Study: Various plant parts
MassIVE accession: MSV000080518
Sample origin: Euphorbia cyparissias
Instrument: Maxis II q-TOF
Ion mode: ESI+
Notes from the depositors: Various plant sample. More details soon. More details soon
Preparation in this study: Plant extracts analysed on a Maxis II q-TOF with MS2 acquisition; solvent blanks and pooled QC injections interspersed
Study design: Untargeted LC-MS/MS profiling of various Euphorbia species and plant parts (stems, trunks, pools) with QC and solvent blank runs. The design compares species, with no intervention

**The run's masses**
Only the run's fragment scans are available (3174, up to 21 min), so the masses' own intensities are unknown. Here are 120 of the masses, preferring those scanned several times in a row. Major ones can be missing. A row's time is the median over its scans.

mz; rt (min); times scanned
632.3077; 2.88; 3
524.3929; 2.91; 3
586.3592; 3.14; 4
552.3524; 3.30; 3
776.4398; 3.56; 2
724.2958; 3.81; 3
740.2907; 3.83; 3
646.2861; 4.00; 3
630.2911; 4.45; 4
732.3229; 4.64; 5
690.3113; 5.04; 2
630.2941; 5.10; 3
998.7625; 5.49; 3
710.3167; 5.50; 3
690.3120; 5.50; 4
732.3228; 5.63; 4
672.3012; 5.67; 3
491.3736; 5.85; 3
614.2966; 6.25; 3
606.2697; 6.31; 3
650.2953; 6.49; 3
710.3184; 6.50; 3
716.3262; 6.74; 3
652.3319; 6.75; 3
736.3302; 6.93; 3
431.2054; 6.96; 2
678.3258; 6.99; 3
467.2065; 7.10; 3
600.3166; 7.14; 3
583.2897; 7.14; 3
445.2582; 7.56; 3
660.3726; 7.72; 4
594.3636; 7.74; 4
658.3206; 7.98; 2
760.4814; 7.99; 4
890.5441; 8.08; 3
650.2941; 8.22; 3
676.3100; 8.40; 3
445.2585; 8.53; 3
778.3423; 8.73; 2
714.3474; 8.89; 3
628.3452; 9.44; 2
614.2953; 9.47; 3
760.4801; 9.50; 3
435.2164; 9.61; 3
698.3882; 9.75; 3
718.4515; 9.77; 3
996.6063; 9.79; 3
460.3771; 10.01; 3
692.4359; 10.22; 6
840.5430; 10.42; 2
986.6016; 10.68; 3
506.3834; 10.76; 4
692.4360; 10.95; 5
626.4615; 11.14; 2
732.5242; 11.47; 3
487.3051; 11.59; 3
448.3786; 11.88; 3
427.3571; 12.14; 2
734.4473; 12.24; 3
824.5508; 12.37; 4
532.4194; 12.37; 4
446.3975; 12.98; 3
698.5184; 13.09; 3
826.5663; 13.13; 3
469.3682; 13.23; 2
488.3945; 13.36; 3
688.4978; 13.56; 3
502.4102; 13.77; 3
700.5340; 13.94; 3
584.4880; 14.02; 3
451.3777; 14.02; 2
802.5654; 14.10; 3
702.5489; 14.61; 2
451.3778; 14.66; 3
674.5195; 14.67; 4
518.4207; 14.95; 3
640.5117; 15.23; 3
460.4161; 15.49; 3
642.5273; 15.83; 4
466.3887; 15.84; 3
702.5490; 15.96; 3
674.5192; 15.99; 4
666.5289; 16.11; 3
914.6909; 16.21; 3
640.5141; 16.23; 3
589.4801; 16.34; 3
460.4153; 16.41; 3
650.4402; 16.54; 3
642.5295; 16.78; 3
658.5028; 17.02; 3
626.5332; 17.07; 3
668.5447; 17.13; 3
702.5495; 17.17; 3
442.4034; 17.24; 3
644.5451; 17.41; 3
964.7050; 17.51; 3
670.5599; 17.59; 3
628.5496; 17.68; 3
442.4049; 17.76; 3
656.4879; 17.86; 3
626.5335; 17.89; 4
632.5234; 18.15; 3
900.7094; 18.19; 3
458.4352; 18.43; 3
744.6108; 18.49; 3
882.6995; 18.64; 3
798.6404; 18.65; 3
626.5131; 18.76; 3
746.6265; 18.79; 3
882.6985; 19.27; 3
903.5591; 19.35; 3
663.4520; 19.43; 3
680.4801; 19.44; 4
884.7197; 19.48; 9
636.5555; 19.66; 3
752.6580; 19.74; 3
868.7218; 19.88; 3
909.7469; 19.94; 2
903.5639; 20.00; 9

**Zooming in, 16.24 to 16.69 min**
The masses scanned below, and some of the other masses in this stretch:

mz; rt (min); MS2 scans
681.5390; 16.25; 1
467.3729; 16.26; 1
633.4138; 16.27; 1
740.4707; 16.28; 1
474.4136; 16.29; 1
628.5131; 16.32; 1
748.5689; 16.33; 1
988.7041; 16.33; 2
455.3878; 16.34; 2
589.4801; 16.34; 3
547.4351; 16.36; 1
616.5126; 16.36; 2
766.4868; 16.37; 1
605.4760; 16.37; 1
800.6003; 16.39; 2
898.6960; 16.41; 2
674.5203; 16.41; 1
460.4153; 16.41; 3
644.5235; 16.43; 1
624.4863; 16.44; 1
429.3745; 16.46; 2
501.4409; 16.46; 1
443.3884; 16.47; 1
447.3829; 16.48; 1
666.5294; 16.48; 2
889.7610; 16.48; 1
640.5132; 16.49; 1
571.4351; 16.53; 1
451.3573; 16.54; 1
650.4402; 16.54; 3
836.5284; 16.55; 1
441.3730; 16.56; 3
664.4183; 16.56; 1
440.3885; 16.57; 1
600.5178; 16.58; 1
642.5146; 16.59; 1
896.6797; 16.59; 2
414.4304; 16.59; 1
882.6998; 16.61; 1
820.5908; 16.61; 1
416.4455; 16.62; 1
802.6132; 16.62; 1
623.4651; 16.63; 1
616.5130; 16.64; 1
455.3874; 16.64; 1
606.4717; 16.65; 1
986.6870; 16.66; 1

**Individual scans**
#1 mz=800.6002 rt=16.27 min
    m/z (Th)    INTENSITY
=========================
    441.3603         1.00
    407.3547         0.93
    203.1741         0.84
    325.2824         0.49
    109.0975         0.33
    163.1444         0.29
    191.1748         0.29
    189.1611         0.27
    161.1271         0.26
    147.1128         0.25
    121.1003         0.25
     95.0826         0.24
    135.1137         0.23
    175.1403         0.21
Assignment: Ion formula probably C48H82NO8+. A better scan would help confirm this. Some main peaks are unassigned, so the spectrum may be mixed.

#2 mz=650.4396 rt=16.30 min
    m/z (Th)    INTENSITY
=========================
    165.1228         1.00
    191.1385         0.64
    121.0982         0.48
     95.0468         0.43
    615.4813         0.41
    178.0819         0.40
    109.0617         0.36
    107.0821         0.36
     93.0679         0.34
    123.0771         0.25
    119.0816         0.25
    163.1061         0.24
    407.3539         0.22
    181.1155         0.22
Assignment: Ion formula probably C40H60NO6+. Another ion of the same compound would help confirm this. Some main peaks are unassigned, so the spectrum may be mixed.

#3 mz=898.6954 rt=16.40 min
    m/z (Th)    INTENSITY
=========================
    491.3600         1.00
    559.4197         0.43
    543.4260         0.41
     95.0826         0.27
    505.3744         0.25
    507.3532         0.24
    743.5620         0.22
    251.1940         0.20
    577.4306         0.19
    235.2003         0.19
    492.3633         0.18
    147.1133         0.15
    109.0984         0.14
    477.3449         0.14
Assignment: Ion formula probably C51H96NO11+. Confidence 0.56.
Peak assignments: 743.5620 C42H79O10+; 577.4306 C31H61O9+; 559.4197 C31H59O8+; 543.4260 C31H59O7+; 507.3532 C26H51O9+; 505.3744 C27H53O8+; 491.3600 C26H51O8+

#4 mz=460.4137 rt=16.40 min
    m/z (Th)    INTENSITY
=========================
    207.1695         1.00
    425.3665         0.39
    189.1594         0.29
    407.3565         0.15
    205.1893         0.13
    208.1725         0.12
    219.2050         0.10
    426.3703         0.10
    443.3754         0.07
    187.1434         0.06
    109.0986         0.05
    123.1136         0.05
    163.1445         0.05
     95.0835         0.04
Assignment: Likely formula C30H50O2 ([M+NH4]+, ion C30H54NO2+). Some main peaks are unassigned, so the spectrum may be mixed.

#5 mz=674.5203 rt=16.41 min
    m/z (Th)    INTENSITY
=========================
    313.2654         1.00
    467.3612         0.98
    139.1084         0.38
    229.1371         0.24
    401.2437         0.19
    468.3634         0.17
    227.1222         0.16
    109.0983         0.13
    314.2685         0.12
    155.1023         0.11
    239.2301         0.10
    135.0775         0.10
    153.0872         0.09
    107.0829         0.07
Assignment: The ion is C37H72NO9+. A better scan would help confirm this. Some main peaks are unassigned, so the spectrum may be mixed.

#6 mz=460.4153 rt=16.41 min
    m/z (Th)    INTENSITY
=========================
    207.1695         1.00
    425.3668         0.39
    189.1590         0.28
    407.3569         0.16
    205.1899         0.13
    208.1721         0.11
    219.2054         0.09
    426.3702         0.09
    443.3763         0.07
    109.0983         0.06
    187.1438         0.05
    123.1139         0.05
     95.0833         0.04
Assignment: Likely formula C30H50O2 ([M+NH4]+, ion C30H54NO2+). Some main peaks are unassigned, so the spectrum may be mixed.

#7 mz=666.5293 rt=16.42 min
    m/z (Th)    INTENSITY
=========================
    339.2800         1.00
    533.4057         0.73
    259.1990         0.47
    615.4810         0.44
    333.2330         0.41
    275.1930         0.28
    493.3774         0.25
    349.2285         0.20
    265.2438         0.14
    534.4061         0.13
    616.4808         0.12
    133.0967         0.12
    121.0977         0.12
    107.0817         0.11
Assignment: Ion formula probably C39H72NO7+. A better scan would help confirm this. Confidence 0.74.

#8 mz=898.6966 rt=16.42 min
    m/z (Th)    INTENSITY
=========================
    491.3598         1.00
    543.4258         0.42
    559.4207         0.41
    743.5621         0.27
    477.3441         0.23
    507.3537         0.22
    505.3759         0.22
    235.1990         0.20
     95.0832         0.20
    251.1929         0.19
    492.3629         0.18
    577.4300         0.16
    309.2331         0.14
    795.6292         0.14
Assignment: Ion formula probably C51H96NO11+. Confidence 0.56.
Peak assignments: 795.6292 C47H87O9+; 743.5621 C42H79O10+; 577.4300 C31H61O9+; 559.4207 C31H59O8+; 543.4258 C31H59O7+; 507.3537 C26H51O9+; 505.3759 C27H53O8+; 491.3598 C26H51O8+; 477.3441 C25H49O8+

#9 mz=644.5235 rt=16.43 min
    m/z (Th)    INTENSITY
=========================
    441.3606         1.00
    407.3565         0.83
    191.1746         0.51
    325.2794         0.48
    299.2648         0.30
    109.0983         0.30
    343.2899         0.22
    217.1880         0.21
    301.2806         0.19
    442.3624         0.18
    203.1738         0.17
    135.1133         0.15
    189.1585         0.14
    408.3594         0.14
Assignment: The ion is C40H70NO5+. A better scan would help confirm this. Confidence 0.97.

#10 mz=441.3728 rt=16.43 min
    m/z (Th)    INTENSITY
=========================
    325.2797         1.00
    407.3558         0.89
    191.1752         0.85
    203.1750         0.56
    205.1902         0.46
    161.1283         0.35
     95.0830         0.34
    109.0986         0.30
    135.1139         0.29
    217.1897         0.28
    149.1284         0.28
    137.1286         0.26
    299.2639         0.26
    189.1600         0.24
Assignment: The ion is C30H49O2+. Some main peaks are unassigned, so the spectrum may be mixed.

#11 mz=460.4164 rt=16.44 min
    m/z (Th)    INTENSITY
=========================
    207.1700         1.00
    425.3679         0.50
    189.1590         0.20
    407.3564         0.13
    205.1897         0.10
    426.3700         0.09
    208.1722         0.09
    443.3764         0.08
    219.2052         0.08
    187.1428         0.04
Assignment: Likely formula C30H50O2 ([M+NH4]+, ion C30H54NO2+). Some main peaks are unassigned, so the spectrum may be mixed.

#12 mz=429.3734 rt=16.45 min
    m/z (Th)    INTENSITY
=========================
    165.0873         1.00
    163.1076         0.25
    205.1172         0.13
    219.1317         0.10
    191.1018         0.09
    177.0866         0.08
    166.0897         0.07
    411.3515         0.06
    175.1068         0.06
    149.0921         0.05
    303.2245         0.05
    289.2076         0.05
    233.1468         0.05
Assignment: The ion is C29H49O2+. A better scan would help confirm this.

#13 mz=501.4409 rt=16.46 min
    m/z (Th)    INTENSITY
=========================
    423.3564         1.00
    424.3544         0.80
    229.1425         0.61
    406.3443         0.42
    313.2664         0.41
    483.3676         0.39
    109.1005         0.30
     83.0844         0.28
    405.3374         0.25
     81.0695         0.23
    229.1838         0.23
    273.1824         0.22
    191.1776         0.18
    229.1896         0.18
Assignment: The ion is C32H57N2O2+. Another ion of the same compound would help confirm this. Confidence 0.93.
Peak assignments: 424.3544 C29H46NO+; 423.3564 C30H47O+; 406.3443 C29H44N+; 313.2664 C21H33N2+; 273.1824 C18H25O2+; 229.1896 C12H25N2O2+; 191.1776 C14H23+; 109.1005 C8H13+; 83.0844 C6H11+; 81.0695 C6H9+

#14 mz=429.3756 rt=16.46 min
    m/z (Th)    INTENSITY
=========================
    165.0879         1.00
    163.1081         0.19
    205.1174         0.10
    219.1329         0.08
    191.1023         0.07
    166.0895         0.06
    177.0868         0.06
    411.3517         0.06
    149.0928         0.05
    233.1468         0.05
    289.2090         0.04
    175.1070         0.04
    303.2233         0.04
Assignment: The ion is C29H49O2+. A better scan would help confirm this.

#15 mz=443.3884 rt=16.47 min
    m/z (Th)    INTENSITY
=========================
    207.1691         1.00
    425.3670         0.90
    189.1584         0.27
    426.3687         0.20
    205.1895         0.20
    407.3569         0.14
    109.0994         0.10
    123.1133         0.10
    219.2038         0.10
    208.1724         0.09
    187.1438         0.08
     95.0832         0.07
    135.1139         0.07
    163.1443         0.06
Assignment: Appears at about the same time as scan 4, and together they fit one molecule, C30H50O2, as [M+NH4]+ there and [M+H]+ here. The ion is then C30H51O2+.

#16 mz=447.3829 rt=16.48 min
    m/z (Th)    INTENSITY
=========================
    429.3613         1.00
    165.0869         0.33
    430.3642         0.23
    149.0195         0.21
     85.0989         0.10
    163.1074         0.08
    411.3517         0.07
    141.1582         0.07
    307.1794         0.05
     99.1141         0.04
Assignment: The ion is C29H51O3+. A better scan would help confirm this. Some main peaks are unassigned, so the spectrum may be mixed.

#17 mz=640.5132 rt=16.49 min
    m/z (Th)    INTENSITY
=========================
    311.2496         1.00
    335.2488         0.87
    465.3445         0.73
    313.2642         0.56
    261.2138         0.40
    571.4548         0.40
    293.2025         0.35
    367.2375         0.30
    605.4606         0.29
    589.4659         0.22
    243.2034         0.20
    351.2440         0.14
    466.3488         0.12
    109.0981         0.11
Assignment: Ion formula probably C37H70NO7+. A better scan would help confirm this.

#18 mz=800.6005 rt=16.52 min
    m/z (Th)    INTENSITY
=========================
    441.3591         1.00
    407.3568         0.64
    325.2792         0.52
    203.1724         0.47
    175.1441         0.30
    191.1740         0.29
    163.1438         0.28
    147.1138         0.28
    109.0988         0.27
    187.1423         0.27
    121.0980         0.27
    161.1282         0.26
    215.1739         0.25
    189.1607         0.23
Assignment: Ion formula probably C48H82NO8+. A better scan would help confirm this. Some main peaks are unassigned, so the spectrum may be mixed.

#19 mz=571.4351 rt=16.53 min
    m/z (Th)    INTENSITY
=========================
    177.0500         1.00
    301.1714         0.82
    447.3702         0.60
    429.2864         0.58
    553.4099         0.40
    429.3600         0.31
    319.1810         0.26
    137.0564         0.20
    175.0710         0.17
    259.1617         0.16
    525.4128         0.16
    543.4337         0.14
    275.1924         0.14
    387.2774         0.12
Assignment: Ion formula probably C34H60NaO5+. Another ion of the same compound would help confirm this. Some main peaks are unassigned, so the spectrum may be mixed.

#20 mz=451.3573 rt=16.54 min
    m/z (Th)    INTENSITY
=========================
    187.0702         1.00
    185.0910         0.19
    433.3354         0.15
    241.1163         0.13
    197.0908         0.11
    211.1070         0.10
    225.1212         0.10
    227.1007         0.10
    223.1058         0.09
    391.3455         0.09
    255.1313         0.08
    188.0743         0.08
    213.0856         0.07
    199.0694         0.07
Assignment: Ion formula probably C29H48NaO2+. Another ion of the same compound would help confirm this.

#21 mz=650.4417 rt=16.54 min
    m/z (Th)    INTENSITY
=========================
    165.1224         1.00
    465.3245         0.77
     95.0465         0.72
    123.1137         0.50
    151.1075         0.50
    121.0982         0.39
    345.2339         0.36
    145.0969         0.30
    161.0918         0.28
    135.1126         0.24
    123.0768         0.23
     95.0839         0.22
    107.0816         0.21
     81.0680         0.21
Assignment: Ion formula probably C33H64NO11+. This spectrum alone may not be enough to confirm it. Some main peaks are unassigned, so the spectrum may be mixed.

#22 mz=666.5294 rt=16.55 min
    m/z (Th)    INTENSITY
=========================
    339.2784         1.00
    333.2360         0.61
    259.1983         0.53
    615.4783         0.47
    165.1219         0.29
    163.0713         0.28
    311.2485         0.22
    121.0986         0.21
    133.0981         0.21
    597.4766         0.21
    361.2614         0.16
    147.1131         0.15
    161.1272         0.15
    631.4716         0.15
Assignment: Ion formula probably C39H72NO7+. A better scan would help confirm this. Some main peaks are unassigned, so the spectrum may be mixed.

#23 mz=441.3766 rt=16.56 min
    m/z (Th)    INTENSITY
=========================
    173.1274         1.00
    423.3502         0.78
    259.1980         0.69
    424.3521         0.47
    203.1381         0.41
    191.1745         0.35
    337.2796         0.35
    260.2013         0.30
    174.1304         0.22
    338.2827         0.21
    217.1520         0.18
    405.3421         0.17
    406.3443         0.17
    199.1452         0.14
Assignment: Ion formula probably C30H49O2+. Some main peaks are unassigned, so the spectrum may be mixed.

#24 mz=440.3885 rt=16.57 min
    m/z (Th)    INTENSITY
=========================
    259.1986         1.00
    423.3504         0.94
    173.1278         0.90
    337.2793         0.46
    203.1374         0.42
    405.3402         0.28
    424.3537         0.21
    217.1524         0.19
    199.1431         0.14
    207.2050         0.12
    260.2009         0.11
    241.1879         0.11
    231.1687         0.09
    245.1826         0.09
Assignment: The ion is C30H50NO+. A better scan would help confirm this. Some main peaks are unassigned, so the spectrum may be mixed.

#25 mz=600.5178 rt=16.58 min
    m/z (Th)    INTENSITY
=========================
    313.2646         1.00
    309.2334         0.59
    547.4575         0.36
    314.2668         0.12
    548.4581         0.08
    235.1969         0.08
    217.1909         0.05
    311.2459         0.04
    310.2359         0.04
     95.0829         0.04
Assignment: Ion formula probably C35H70NO6+. A better scan would help confirm this. Some main peaks are unassigned, so the spectrum may be mixed.

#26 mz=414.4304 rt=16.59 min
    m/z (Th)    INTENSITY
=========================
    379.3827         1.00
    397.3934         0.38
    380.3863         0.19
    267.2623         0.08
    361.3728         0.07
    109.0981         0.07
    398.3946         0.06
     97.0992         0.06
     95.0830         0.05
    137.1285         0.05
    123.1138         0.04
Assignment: Likely formula C26H52O2 ([M+NH4]+, ion C26H56NO2+).

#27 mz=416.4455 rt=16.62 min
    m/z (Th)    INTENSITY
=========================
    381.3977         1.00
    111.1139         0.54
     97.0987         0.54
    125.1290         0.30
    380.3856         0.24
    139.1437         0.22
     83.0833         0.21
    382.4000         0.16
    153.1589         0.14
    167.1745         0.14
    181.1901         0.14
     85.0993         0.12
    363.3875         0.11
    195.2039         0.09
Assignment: The ion is C26H58NO2+. A better scan would help confirm this. Some main peaks are unassigned, so the spectrum may be mixed.

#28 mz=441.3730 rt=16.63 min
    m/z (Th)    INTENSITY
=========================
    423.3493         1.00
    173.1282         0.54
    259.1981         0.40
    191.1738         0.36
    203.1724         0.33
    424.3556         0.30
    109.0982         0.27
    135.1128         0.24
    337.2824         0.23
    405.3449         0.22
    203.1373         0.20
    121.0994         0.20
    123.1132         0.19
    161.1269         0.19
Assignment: Ion formula probably C30H49O2+. Some main peaks are unassigned, so the spectrum may be mixed.

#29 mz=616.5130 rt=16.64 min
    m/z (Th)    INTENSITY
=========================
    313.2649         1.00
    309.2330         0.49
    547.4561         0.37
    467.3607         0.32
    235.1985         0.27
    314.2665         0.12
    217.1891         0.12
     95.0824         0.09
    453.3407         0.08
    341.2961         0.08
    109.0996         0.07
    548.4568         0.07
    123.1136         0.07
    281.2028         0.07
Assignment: Ion formula probably C35H70NO7+. A better scan would help confirm this. Some main peaks are unassigned, so the spectrum may be mixed.

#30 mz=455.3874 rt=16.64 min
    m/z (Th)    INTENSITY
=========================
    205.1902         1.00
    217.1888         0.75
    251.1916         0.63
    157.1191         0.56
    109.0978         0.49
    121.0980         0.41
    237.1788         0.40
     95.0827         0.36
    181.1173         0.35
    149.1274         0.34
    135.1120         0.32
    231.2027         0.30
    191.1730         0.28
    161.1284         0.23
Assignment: Ion formula probably C31H51O2+. Some main peaks are unassigned, so the spectrum may be mixed.

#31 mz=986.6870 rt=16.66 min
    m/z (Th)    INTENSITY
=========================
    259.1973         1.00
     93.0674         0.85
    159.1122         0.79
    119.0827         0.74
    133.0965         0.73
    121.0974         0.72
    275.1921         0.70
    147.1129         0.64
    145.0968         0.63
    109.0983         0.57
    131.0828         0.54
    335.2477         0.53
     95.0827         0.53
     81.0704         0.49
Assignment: Ion formula probably C57H96NO12+. A better scan would help confirm this. Some main peaks are unassigned, so the spectrum may be mixed.

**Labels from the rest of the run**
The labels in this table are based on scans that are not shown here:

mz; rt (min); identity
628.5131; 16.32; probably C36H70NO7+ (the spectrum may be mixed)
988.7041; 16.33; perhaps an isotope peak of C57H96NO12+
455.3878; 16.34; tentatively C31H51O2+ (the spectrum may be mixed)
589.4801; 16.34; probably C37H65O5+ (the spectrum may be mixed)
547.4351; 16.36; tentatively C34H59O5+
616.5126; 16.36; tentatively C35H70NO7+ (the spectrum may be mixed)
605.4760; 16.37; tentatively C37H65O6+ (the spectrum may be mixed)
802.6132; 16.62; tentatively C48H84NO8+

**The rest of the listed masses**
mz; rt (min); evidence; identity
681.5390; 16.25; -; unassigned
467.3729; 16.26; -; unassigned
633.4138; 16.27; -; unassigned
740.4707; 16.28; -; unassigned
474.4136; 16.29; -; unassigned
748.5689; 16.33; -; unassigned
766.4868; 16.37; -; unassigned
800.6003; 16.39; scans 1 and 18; tentatively C48H82NO8+ (the spectrum may be mixed)
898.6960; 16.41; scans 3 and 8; tentatively C51H96NO11+
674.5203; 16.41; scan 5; probably C37H72NO9+ (the spectrum may be mixed)
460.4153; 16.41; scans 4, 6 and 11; probably C30H50O2 [M+NH4]+ (the spectrum may be mixed)
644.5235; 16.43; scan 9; probably C40H70NO5+
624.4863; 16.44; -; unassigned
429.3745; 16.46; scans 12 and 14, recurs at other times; probably C29H49O2+ (perhaps background, or a peak's tail)
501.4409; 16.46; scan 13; probably C32H57N2O2+
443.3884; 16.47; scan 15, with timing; probably [M+H]+ of the molecule that gives 460.4153 (C30H50O2)
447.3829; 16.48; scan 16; probably C29H51O3+ (the spectrum may be mixed)
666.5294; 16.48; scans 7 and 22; tentatively C39H72NO7+
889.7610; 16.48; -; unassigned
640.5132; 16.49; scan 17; tentatively C37H70NO7+
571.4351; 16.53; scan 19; tentatively C34H60NaO5+ (the spectrum may be mixed)
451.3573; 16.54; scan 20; tentatively C29H48NaO2+
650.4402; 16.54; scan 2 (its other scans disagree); tentatively C40H60NO6+ (the spectrum may be mixed)
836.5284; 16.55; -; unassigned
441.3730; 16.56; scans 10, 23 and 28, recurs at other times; probably C30H49O2+ (the spectrum may be mixed) (perhaps background, or a peak's tail)
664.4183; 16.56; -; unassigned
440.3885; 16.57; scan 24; probably C30H50NO+ (the spectrum may be mixed)
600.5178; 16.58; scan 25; tentatively C35H70NO6+ (the spectrum may be mixed)
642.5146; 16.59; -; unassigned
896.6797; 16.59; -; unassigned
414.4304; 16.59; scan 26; probably C26H52O2 [M+NH4]+
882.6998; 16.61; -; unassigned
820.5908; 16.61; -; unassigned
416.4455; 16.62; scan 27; probably C26H58NO2+ (the spectrum may be mixed)
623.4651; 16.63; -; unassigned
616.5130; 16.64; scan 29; tentatively C35H70NO7+ (the spectrum may be mixed)
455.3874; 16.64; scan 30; tentatively C31H51O2+ (the spectrum may be mixed)
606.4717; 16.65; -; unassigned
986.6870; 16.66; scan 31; tentatively C57H96NO12+ (the spectrum may be mixed)

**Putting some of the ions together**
- At 16.41 min, 2 masses probably come from one molecule, C30H50O2: 460.4153 [M+NH4]+ and 443.3884 [M+H]+.